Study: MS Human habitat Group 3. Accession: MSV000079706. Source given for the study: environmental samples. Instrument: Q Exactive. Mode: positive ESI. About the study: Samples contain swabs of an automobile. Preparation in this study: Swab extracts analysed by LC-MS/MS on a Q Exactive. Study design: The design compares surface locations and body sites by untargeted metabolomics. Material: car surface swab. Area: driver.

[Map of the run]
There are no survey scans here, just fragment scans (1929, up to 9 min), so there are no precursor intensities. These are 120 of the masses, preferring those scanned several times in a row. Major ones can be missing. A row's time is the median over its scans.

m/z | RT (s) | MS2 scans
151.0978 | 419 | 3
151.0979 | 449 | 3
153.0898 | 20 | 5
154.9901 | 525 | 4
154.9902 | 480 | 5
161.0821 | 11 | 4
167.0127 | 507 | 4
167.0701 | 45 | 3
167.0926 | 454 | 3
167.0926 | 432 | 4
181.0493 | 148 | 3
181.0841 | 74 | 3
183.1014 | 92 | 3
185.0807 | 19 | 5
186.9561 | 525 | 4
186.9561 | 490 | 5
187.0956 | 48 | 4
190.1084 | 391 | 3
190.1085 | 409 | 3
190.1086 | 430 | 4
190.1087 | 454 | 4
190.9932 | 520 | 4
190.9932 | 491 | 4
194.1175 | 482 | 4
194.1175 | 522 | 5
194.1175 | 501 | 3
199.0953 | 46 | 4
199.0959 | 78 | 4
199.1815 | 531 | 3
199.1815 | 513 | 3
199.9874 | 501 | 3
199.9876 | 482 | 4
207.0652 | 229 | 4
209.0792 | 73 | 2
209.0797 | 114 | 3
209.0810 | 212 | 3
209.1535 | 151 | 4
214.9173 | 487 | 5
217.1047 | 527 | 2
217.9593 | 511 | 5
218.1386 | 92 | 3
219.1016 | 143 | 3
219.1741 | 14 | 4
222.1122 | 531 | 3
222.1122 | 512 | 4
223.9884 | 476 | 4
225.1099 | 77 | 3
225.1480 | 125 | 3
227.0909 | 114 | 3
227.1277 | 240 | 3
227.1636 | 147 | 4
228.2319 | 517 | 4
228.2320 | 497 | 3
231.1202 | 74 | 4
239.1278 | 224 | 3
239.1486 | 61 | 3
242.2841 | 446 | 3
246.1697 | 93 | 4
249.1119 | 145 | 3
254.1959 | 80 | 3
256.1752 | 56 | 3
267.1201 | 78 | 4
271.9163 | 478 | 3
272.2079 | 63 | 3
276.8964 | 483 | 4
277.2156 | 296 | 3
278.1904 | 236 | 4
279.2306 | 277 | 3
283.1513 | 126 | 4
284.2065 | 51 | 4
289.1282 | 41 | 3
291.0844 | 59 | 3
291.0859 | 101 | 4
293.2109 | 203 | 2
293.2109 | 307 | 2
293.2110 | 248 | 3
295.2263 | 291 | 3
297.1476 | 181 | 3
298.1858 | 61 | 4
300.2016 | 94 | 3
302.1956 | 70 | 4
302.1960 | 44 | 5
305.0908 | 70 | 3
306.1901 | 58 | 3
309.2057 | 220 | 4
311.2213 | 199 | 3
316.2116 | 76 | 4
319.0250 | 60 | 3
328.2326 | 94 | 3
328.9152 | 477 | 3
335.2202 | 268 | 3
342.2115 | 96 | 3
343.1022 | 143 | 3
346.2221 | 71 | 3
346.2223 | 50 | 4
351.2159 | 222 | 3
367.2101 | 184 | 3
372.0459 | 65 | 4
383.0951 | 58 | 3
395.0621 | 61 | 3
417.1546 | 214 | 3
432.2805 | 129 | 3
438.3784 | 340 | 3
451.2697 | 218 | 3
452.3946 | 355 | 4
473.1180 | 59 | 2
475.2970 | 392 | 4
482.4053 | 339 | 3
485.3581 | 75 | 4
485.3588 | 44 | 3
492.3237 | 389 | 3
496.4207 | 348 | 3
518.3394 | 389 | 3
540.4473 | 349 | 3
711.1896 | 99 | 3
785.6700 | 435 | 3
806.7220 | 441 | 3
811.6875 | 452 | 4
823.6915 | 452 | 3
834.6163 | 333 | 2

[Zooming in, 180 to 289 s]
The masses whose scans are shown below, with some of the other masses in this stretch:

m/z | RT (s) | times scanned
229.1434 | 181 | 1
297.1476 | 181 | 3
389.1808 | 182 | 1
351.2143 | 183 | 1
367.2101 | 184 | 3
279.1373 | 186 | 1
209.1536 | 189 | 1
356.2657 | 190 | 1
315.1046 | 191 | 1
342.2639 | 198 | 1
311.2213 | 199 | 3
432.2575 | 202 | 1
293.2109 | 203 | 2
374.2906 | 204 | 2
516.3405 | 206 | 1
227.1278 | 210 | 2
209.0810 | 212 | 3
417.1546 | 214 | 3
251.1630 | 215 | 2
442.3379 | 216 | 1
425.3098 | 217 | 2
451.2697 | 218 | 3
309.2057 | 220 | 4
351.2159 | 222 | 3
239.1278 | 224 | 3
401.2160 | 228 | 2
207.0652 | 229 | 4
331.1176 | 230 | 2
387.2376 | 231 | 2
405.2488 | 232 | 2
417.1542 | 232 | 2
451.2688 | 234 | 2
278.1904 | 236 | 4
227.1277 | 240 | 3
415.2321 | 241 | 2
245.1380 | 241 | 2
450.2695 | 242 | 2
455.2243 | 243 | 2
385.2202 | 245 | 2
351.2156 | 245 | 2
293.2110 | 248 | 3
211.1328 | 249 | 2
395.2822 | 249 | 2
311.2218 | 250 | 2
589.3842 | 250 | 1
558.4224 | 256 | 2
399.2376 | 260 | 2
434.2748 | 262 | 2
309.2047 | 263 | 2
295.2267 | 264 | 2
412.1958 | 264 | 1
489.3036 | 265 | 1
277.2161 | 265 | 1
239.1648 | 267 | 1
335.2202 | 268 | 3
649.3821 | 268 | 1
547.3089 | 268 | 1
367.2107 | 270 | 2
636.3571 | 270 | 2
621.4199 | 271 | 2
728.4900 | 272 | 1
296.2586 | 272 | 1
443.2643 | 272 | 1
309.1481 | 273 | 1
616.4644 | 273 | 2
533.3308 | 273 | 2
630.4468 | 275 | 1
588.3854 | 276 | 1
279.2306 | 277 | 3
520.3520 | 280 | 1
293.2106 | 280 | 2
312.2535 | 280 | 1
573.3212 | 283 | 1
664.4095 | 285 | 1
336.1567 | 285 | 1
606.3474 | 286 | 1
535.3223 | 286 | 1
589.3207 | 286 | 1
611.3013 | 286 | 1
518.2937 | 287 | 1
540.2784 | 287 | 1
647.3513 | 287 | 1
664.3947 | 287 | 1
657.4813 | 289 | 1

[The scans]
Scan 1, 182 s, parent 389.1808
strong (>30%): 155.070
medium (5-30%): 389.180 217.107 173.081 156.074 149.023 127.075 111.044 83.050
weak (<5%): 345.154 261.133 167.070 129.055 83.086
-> [M+H]+ of C18H28O9; best candidate, uncertain: 1,4,7,14,17-pentaoxacyclotricosane-8,13,18,23-tetrone, O=C1CCCCC(=O)OCCOC(=O)CCCCC(=O)OCCOCCO1. Estimated probability 0.65.
Structure candidates for C18H28O9 [M+H]+, most likely first:
  0.65 1,4,7,14,17-pentaoxacyclotricosane-8,13,18,23-tetrone, O=C1CCCCC(=O)OCCOC(=O)CCCCC(=O)OCCOCCO1
  0.35 something else
Peak formulas, by exact mass:
  m/z 83.050 C5H7O+
  m/z 111.044 C6H7O2+
  m/z 127.075 C7H11O2+
  m/z 129.055 C6H9O3+
  m/z 149.023 C8H5O3+
  m/z 155.070 C8H11O3+
  m/z 173.081 C8H13O4+
  m/z 217.107 C10H17O5+
  m/z 345.154 C16H25O8+
  m/z 389.180 C18H29O9+ (precursor)

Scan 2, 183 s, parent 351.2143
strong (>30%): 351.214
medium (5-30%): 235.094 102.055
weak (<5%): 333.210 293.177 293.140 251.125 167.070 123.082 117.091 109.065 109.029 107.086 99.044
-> Best ion formula, uncertain: C18H32NaO5+. Estimated probability 0.61.
Peak formulas, by exact mass:
  m/z 99.044 C5H7O2+
  m/z 107.086 C8H11+
  m/z 109.029 C6H5O2+
  m/z 109.065 C7H9O+
  m/z 117.091 C6H13O2+
  m/z 167.070 C9H11O3+
  m/z 235.094 C11H16NaO4+
  m/z 251.125 C12H20NaO4+
  m/z 351.214 C18H32NaO5+ (precursor)

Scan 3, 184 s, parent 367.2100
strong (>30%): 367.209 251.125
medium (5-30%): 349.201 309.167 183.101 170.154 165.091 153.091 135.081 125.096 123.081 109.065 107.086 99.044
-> Probably not a sample metabolite as such: magnesium adduct ion, MgC16H36O5Cl+. Estimated probability 0.67.

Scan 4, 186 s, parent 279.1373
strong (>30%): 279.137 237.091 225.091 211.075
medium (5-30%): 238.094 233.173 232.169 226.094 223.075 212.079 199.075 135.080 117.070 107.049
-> Tentatively Oc1ccc2cc1Oc1ccc(cc1)CCC=CC=CC2 or a related isomer (C19H18O2, [M+H]+). Estimated probability 0.51.
Structure candidates for C19H18O2 [M+H]+, most likely first:
  0.38 Oc1ccc2cc1Oc1ccc(cc1)CCC=CC=CC2
  0.03 Oc1ccc2cc1-c1cc(ccc1O)CCC=CC=CC2
  0.59 something else
Peak formulas, by exact mass:
  m/z 107.049 C7H7O+
  m/z 117.070 C9H9+
  m/z 135.080 C9H11O+
  m/z 199.075 C13H11O2+
  m/z 211.075 C14H11O2+
  m/z 223.075 C15H11O2+
  m/z 225.091 C15H13O2+
  m/z 237.091 C16H13O2+
  m/z 279.137 C19H19O2+ (precursor)

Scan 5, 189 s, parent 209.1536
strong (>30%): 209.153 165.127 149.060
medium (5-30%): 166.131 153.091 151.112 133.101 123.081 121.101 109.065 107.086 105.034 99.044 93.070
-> Ion C13H21O2+, likely [M+H]+ of C13H20O2; structure open. Estimated probability 0.78.
Peak formulas, by exact mass:
  m/z 93.070 C7H9+
  m/z 99.044 C5H7O2+
  m/z 105.034 C7H5O+
  m/z 107.086 C8H11+
  m/z 109.065 C7H9O+
  m/z 121.101 C9H13+
  m/z 123.081 C8H11O+
  m/z 151.112 C10H15O+
  m/z 153.091 C9H13O2+
  m/z 165.127 C11H17O+
  m/z 209.153 C13H21O2+ (precursor)

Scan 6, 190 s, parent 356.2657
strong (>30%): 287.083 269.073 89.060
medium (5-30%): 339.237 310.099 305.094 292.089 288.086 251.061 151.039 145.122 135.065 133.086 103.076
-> Best ion formula, uncertain: C16H38NO7+. Some main peaks are unassigned, so the spectrum may be mixed.

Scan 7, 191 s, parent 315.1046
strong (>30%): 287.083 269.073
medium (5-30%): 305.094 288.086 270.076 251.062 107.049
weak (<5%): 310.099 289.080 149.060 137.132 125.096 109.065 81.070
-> Reads as metal adduct ion. Estimated probability 0.50.

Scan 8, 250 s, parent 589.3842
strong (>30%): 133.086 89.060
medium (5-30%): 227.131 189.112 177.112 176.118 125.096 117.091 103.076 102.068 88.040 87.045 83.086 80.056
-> Tentative formulas, best first: C33H53N2O7+ 0.21. By mass alone: 89.060 C4H9O2+, 88.040 C3H6NO2+, 87.045 C4H7O2+, 83.086 C6H11+. Possible markers: 89.060 (polyethylene glycol unit).

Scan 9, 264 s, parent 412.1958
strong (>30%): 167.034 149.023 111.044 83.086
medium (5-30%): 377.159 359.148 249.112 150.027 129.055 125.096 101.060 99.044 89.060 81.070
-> Ion C20H30NO8+, likely [M+NH4]+ of C20H26O8; structure open. Estimated probability 0.93.
Peak formulas, by exact mass:
  m/z 81.070 C6H9+
  m/z 83.086 C6H11+
  m/z 89.060 C4H9O2+
  m/z 99.044 C5H7O2+
  m/z 101.060 C5H9O2+
  m/z 111.044 C6H7O2+
  m/z 125.096 C8H13O+
  m/z 129.055 C6H9O3+
  m/z 149.023 C8H5O3+
  m/z 167.034 C8H7O4+
  m/z 249.112 C14H17O4+
  m/z 359.148 C20H23O6+
  m/z 377.159 C20H25O7+

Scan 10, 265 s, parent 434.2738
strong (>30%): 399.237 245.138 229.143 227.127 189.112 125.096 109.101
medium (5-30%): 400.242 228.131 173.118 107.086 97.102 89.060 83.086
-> Ion C21H40NO8+, likely [M+NH4]+ of C21H36O8; structure open. Estimated probability 0.98.
Peak formulas, by exact mass:
  m/z 83.086 C6H11+
  m/z 89.060 C4H9O2+
  m/z 97.102 C7H13+
  m/z 107.086 C8H11+
  m/z 109.101 C8H13+
  m/z 125.096 C8H13O+
  m/z 173.118 C9H17O3+
  m/z 189.112 C9H17O4+
  m/z 227.127 C12H19O4+
  m/z 229.143 C12H21O4+
  m/z 245.138 C12H21O5+
  m/z 399.237 C21H35O7+

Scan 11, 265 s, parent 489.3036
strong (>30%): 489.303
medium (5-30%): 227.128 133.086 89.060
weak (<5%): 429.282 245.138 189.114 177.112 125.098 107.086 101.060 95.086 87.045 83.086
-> Best ion formula, uncertain: C23H46NaO9+. This ion alone may not settle the call. Estimated probability 0.55.
Peak formulas, by exact mass:
  m/z 83.086 C6H11+
  m/z 87.045 C4H7O2+
  m/z 89.060 C4H9O2+
  m/z 95.086 C7H11+
  m/z 101.060 C5H9O2+
  m/z 107.086 C8H11+
  m/z 177.112 C8H17O4+
  m/z 227.128 C12H19O4+
  m/z 245.138 C12H21O5+
  m/z 429.282 C21H42NaO7+
  m/z 489.303 C23H46NaO9+ (precursor)

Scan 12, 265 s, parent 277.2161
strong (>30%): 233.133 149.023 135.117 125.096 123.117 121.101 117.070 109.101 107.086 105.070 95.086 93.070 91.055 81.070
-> By mass alone: 135.117 C10H15+, 123.117 C9H15+, 121.101 C9H13+, 117.070 C9H9+, 109.101 C8H13+, 107.086 C8H11+, 105.070 C8H9+, 95.086 C7H11+, 93.070 C7H9+, 91.055 C7H7+, 81.070 C6H9+. Possible markers: 91.055 (benzyl or tropylium).

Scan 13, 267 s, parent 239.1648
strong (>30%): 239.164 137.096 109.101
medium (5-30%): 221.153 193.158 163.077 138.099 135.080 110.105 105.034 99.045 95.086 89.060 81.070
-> Ion C14H23O3+, likely [M+H]+ of C14H22O3; structure open. Estimated probability 0.91.
Peak formulas, by exact mass:
  m/z 81.070 C6H9+
  m/z 95.086 C7H11+
  m/z 99.045 C5H7O2+
  m/z 105.034 C7H5O+
  m/z 109.101 C8H13+
  m/z 135.080 C9H11O+
  m/z 137.096 C9H13O+
  m/z 193.158 C13H21O+
  m/z 221.153 C14H21O2+
  m/z 239.164 C14H23O3+ (precursor)

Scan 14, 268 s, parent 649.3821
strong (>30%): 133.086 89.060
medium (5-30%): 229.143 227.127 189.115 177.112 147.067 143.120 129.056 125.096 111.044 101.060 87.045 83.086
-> By mass alone: 101.060 C5H9O2+, 89.060 C4H9O2+, 87.045 C4H7O2+, 83.086 C6H11+. Possible markers: 89.060 (polyethylene glycol unit).

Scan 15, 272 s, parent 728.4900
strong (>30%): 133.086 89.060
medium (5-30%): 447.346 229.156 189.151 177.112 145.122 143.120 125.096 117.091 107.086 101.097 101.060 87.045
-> By mass alone: 107.086 C8H11+, 101.060 C5H9O2+, 89.060 C4H9O2+, 87.045 C4H7O2+. Possible markers: 89.060 (polyethylene glycol unit).

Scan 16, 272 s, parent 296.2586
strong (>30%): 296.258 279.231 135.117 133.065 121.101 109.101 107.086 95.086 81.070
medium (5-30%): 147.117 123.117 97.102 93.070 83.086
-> Ion formula C18H34NO2+; adduct and structure open. Estimated probability 1.00.
Peak formulas, by exact mass:
  m/z 81.070 C6H9+
  m/z 83.086 C6H11+
  m/z 93.070 C7H9+
  m/z 95.086 C7H11+
  m/z 97.102 C7H13+
  m/z 107.086 C8H11+
  m/z 109.101 C8H13+
  m/z 121.101 C9H13+
  m/z 123.117 C9H15+
  m/z 133.065 C9H9O+
  m/z 135.117 C10H15+
  m/z 147.117 C11H15+
  m/z 279.231 C18H31O2+
  m/z 296.258 C18H34NO2+ (precursor)

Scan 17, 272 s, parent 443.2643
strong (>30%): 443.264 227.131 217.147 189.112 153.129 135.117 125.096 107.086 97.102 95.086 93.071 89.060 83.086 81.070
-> Ion formula C23H39O8+; adduct and structure open. Estimated probability 0.99.
Peak formulas, by exact mass:
  m/z 81.070 C6H9+
  m/z 83.086 C6H11+
  m/z 89.060 C4H9O2+
  m/z 95.086 C7H11+
  m/z 97.102 C7H13+
  m/z 107.086 C8H11+
  m/z 125.096 C8H13O+
  m/z 135.117 C10H15+
  m/z 189.112 C9H17O4+
  m/z 443.264 C23H39O8+ (precursor)

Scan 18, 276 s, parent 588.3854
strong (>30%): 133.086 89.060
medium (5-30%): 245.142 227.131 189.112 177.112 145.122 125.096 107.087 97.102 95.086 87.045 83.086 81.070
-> Tentative formulas, best first: C34H54NO7+ 0.10. By mass alone: 97.102 C7H13+, 95.086 C7H11+, 89.060 C4H9O2+, 87.045 C4H7O2+, 83.086 C6H11+, 81.070 C6H9+. Possible markers: 89.060 (polyethylene glycol unit).

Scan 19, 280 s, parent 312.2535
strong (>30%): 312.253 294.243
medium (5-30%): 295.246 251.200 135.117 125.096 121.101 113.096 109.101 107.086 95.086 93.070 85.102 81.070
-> Ion formula C18H34NO3+; adduct and structure open. Estimated probability 1.00.
Peak formulas, by exact mass:
  m/z 81.070 C6H9+
  m/z 85.102 C6H13+
  m/z 93.070 C7H9+
  m/z 95.086 C7H11+
  m/z 107.086 C8H11+
  m/z 109.101 C8H13+
  m/z 113.096 C7H13O+
  m/z 121.101 C9H13+
  m/z 125.096 C8H13O+
  m/z 135.117 C10H15+
  m/z 251.200 C16H27O2+
  m/z 294.243 C18H32NO2+
  m/z 312.253 C18H34NO3+ (precursor)

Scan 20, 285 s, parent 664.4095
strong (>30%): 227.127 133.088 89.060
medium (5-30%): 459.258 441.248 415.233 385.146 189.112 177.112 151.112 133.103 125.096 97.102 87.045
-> Best ion formula, uncertain: C29H62NO15+. This scan alone may not settle the call. Estimated probability 0.68.
Structure candidates for C29H58O15 [M+NH4]+, most likely first:
  0.30 CCOC(=O)CCOCCOCCOCCOCCOCCOCCOCCOCCOCCOCCOCCOCCO
  0.04 OCCOCCOCCOCCOCCOCCOCCOCCOCCOCCOCCOCCOCCOCC1CO1
  0.66 something else
Peak formulas, by exact mass:
  m/z 87.045 C4H7O2+
  m/z 89.060 C4H9O2+
  m/z 97.102 C7H13+
  m/z 125.096 C8H13O+
  m/z 151.112 C10H15O+
  m/z 177.112 C8H17O4+
  m/z 189.112 C9H17O4+
  m/z 227.127 C12H19O4+

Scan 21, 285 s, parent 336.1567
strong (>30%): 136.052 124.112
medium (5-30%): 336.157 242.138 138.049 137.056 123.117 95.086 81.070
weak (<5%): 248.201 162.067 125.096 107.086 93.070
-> Tentative formulas, best first: C14H27NO6P+ 0.32. By mass alone: 124.112 C8H14N+, 123.117 C9H15+, 95.086 C7H11+, 81.070 C6H9+.

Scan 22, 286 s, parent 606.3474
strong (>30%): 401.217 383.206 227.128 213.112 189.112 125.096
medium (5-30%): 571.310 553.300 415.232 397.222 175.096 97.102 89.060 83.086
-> Best ion formula, uncertain: C29H52NO12+.
Peak formulas, by exact mass:
  m/z 83.086 C6H11+
  m/z 89.060 C4H9O2+
  m/z 97.102 C7H13+
  m/z 125.096 C8H13O+
  m/z 175.096 C8H15O4+
  m/z 189.112 C9H17O4+
  m/z 213.112 C11H17O4+
  m/z 227.128 C12H19O4+
  m/z 383.206 C20H31O7+
  m/z 397.222 C21H33O7+
  m/z 401.217 C20H33O8+
  m/z 415.232 C21H35O8+
  m/z 553.300 C29H45O10+
  m/z 571.310 C29H47O11+

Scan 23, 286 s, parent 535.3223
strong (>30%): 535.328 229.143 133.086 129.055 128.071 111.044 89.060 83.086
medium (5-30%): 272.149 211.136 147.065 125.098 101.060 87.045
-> Tentative formulas, best first: C25H47N2O10+ 0.28. By mass alone: 111.044 C6H7O2+, 101.060 C5H9O2+, 89.060 C4H9O2+, 87.045 C4H7O2+, 83.086 C6H11+. Possible markers: 89.060 (polyethylene glycol unit).

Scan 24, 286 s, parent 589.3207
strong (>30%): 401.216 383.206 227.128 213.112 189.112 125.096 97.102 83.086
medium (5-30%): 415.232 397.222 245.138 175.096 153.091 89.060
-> Best ion formula, uncertain: C29H49O12+.
Peak formulas, by exact mass:
  m/z 83.086 C6H11+
  m/z 89.060 C4H9O2+
  m/z 97.102 C7H13+
  m/z 125.096 C8H13O+
  m/z 153.091 C9H13O2+
  m/z 175.096 C8H15O4+
  m/z 189.112 C9H17O4+
  m/z 213.112 C11H17O4+
  m/z 227.128 C12H19O4+
  m/z 245.138 C12H21O5+
  m/z 383.206 C20H31O7+
  m/z 397.222 C21H33O7+
  m/z 401.216 C20H33O8+
  m/z 415.232 C21H35O8+

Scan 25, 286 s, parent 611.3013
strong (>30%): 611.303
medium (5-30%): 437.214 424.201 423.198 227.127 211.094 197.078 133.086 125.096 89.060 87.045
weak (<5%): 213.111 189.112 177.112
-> Best ion formula, uncertain: C29H48NaO12+.
Peak formulas, by exact mass:
  m/z 87.045 C4H7O2+
  m/z 89.060 C4H9O2+
  m/z 125.096 C8H13O+
  m/z 177.112 C8H17O4+
  m/z 189.112 C9H17O4+
  m/z 197.078 C8H14NaO4+
  m/z 211.094 C9H16NaO4+
  m/z 213.111 C9H18NaO4+
  m/z 227.127 C12H19O4+
  m/z 423.198 C20H32NaO8+
  m/z 437.214 C21H34NaO8+
  m/z 611.303 C29H48NaO12+ (precursor)

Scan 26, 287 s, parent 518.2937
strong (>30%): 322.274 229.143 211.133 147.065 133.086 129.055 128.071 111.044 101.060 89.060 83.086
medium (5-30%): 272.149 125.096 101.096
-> Tentative formulas, best first: C25H44NO10+ 0.34. By mass alone: 111.044 C6H7O2+, 101.096 C6H13O+, 101.060 C5H9O2+, 89.060 C4H9O2+, 83.086 C6H11+. Possible markers: 89.060 (polyethylene glycol unit).

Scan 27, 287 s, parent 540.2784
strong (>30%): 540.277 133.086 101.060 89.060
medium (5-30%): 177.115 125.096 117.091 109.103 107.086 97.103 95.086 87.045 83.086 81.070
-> Tentative formulas, best first: C27H42NO10+ 0.27. By mass alone: 107.086 C8H11+, 101.060 C5H9O2+, 95.086 C7H11+, 89.060 C4H9O2+, 87.045 C4H7O2+, 83.086 C6H11+, 81.070 C6H9+. Possible markers: 89.060 (polyethylene glycol unit).

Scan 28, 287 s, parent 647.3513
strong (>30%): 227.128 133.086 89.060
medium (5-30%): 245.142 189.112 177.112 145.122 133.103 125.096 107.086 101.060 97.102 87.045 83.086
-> By mass alone: 107.086 C8H11+, 101.060 C5H9O2+, 97.102 C7H13+, 89.060 C4H9O2+, 87.045 C4H7O2+, 83.086 C6H11+. Possible markers: 89.060 (polyethylene glycol unit).

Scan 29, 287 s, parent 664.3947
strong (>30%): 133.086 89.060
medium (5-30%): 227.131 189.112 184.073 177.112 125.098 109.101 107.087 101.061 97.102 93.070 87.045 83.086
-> By mass alone: 109.101 C8H13+, 97.102 C7H13+, 93.070 C7H9+, 89.060 C4H9O2+, 87.045 C4H7O2+, 83.086 C6H11+. Possible markers: 89.060 (polyethylene glycol unit).

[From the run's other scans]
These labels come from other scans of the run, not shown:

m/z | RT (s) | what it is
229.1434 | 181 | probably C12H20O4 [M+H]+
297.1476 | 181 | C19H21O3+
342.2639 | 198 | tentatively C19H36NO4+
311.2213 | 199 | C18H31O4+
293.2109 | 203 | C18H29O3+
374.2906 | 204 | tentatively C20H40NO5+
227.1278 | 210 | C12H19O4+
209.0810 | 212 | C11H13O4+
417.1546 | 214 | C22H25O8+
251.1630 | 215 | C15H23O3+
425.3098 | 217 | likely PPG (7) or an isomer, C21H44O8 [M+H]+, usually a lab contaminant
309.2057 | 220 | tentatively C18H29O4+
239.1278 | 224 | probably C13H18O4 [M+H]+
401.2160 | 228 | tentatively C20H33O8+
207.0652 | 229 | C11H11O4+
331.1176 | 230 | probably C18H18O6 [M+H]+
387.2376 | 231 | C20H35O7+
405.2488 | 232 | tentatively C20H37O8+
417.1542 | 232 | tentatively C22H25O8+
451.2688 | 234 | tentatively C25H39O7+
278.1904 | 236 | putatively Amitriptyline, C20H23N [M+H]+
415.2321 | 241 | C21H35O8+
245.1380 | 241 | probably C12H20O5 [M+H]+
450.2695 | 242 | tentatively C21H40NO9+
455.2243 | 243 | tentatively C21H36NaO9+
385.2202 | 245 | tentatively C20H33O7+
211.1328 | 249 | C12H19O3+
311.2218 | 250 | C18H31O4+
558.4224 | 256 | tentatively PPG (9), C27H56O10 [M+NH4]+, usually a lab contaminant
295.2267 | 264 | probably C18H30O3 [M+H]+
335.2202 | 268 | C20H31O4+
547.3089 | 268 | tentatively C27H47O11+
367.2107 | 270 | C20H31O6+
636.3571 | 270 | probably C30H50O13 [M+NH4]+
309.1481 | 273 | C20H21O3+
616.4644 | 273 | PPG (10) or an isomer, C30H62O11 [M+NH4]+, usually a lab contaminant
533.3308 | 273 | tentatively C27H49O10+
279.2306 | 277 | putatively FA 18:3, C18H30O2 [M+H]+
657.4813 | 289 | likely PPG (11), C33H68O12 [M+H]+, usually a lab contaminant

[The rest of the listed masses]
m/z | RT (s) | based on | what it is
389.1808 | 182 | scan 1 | tentatively 1,4,7,14,17-pentaoxacyclotricosane-8,13,18,23-tetrone, C18H28O9 [M+H]+, usually a lab contaminant
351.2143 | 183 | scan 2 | tentatively C18H32NaO5+
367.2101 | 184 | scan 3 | probably a magnesium adduct ion
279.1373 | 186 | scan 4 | tentatively Oc1ccc2cc1Oc1ccc(cc1)CCC=CC=CC2 or an isomer, C19H18O2 [M+H]+
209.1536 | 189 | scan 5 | probably C13H20O2 [M+H]+
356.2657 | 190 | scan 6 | tentatively C16H38NO7+ (the spectrum may be mixed), in a PEG-type series, so probably a contaminant
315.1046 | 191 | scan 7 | probably a metal adduct ion
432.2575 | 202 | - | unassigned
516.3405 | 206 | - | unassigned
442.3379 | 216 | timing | probably [M+NH4]+ of the molecule that gives 425.3098 (likely PPG (7) or an isomer), usually a lab contaminant
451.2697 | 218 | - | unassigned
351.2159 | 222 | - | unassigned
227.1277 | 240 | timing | probably [M+H-H2O]+ of the molecule that gives 245.1380 (C12H20O5)
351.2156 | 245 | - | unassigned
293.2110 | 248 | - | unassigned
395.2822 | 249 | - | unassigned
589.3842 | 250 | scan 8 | unassigned
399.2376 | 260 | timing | probably [M+H-H2O]+ of the molecule that gives 434.2748 (C21H36O8)
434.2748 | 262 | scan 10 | probably C21H36O8 [M+NH4]+
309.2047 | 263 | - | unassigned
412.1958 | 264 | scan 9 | probably C20H26O8 [M+NH4]+
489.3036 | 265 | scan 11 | tentatively C23H46NaO9+
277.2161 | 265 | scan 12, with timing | probably [M+H-H2O]+ of the molecule that gives 295.2267 (C18H30O3)
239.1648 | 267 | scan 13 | probably C14H22O3 [M+H]+
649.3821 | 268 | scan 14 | unassigned
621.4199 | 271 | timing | probably [M+Na]+ of the molecule that gives 616.4644 (PPG (10) or an isomer), usually a lab contaminant
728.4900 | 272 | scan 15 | unassigned
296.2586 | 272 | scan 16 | C18H34NO2+
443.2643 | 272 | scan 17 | C23H39O8+
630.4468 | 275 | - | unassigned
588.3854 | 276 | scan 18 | unassigned
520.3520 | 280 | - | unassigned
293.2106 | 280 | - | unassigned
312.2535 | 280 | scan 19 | C18H34NO3+
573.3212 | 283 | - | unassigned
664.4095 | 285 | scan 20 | tentatively C29H62NO15+
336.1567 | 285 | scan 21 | unassigned
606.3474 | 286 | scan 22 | tentatively C29H52NO12+
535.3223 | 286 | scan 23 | unassigned
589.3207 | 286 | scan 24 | tentatively C29H49O12+
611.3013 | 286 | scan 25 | tentatively C29H48NaO12+
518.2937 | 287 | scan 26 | unassigned
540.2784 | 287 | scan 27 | unassigned
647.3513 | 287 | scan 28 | unassigned
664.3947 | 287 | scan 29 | unassigned

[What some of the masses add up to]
- At 217 s, 2 masses probably come from one molecule, likely PPG (7) or an isomer (C21H44O8), usually a lab contaminant: 425.3098 [M+H]+ and 442.3379 [M+NH4]+.
- At 241 s, 2 masses probably come from one molecule, C12H20O5: 245.1380 [M+H]+ and 227.1277 [M+H-H2O]+.
- At 262 s, 2 masses probably come from one molecule, C21H36O8: 434.2748 [M+NH4]+ and 399.2376 [M+H-H2O]+.
- At 264 s, 2 masses probably come from one molecule, C18H30O3: 295.2267 [M+H]+ and 277.2161 [M+H-H2O]+.
- At 273 s, 2 masses probably come from one molecule, PPG (10) or an isomer (C30H62O11), usually a lab contaminant: 616.4644 [M+NH4]+ and 621.4199 [M+Na]+.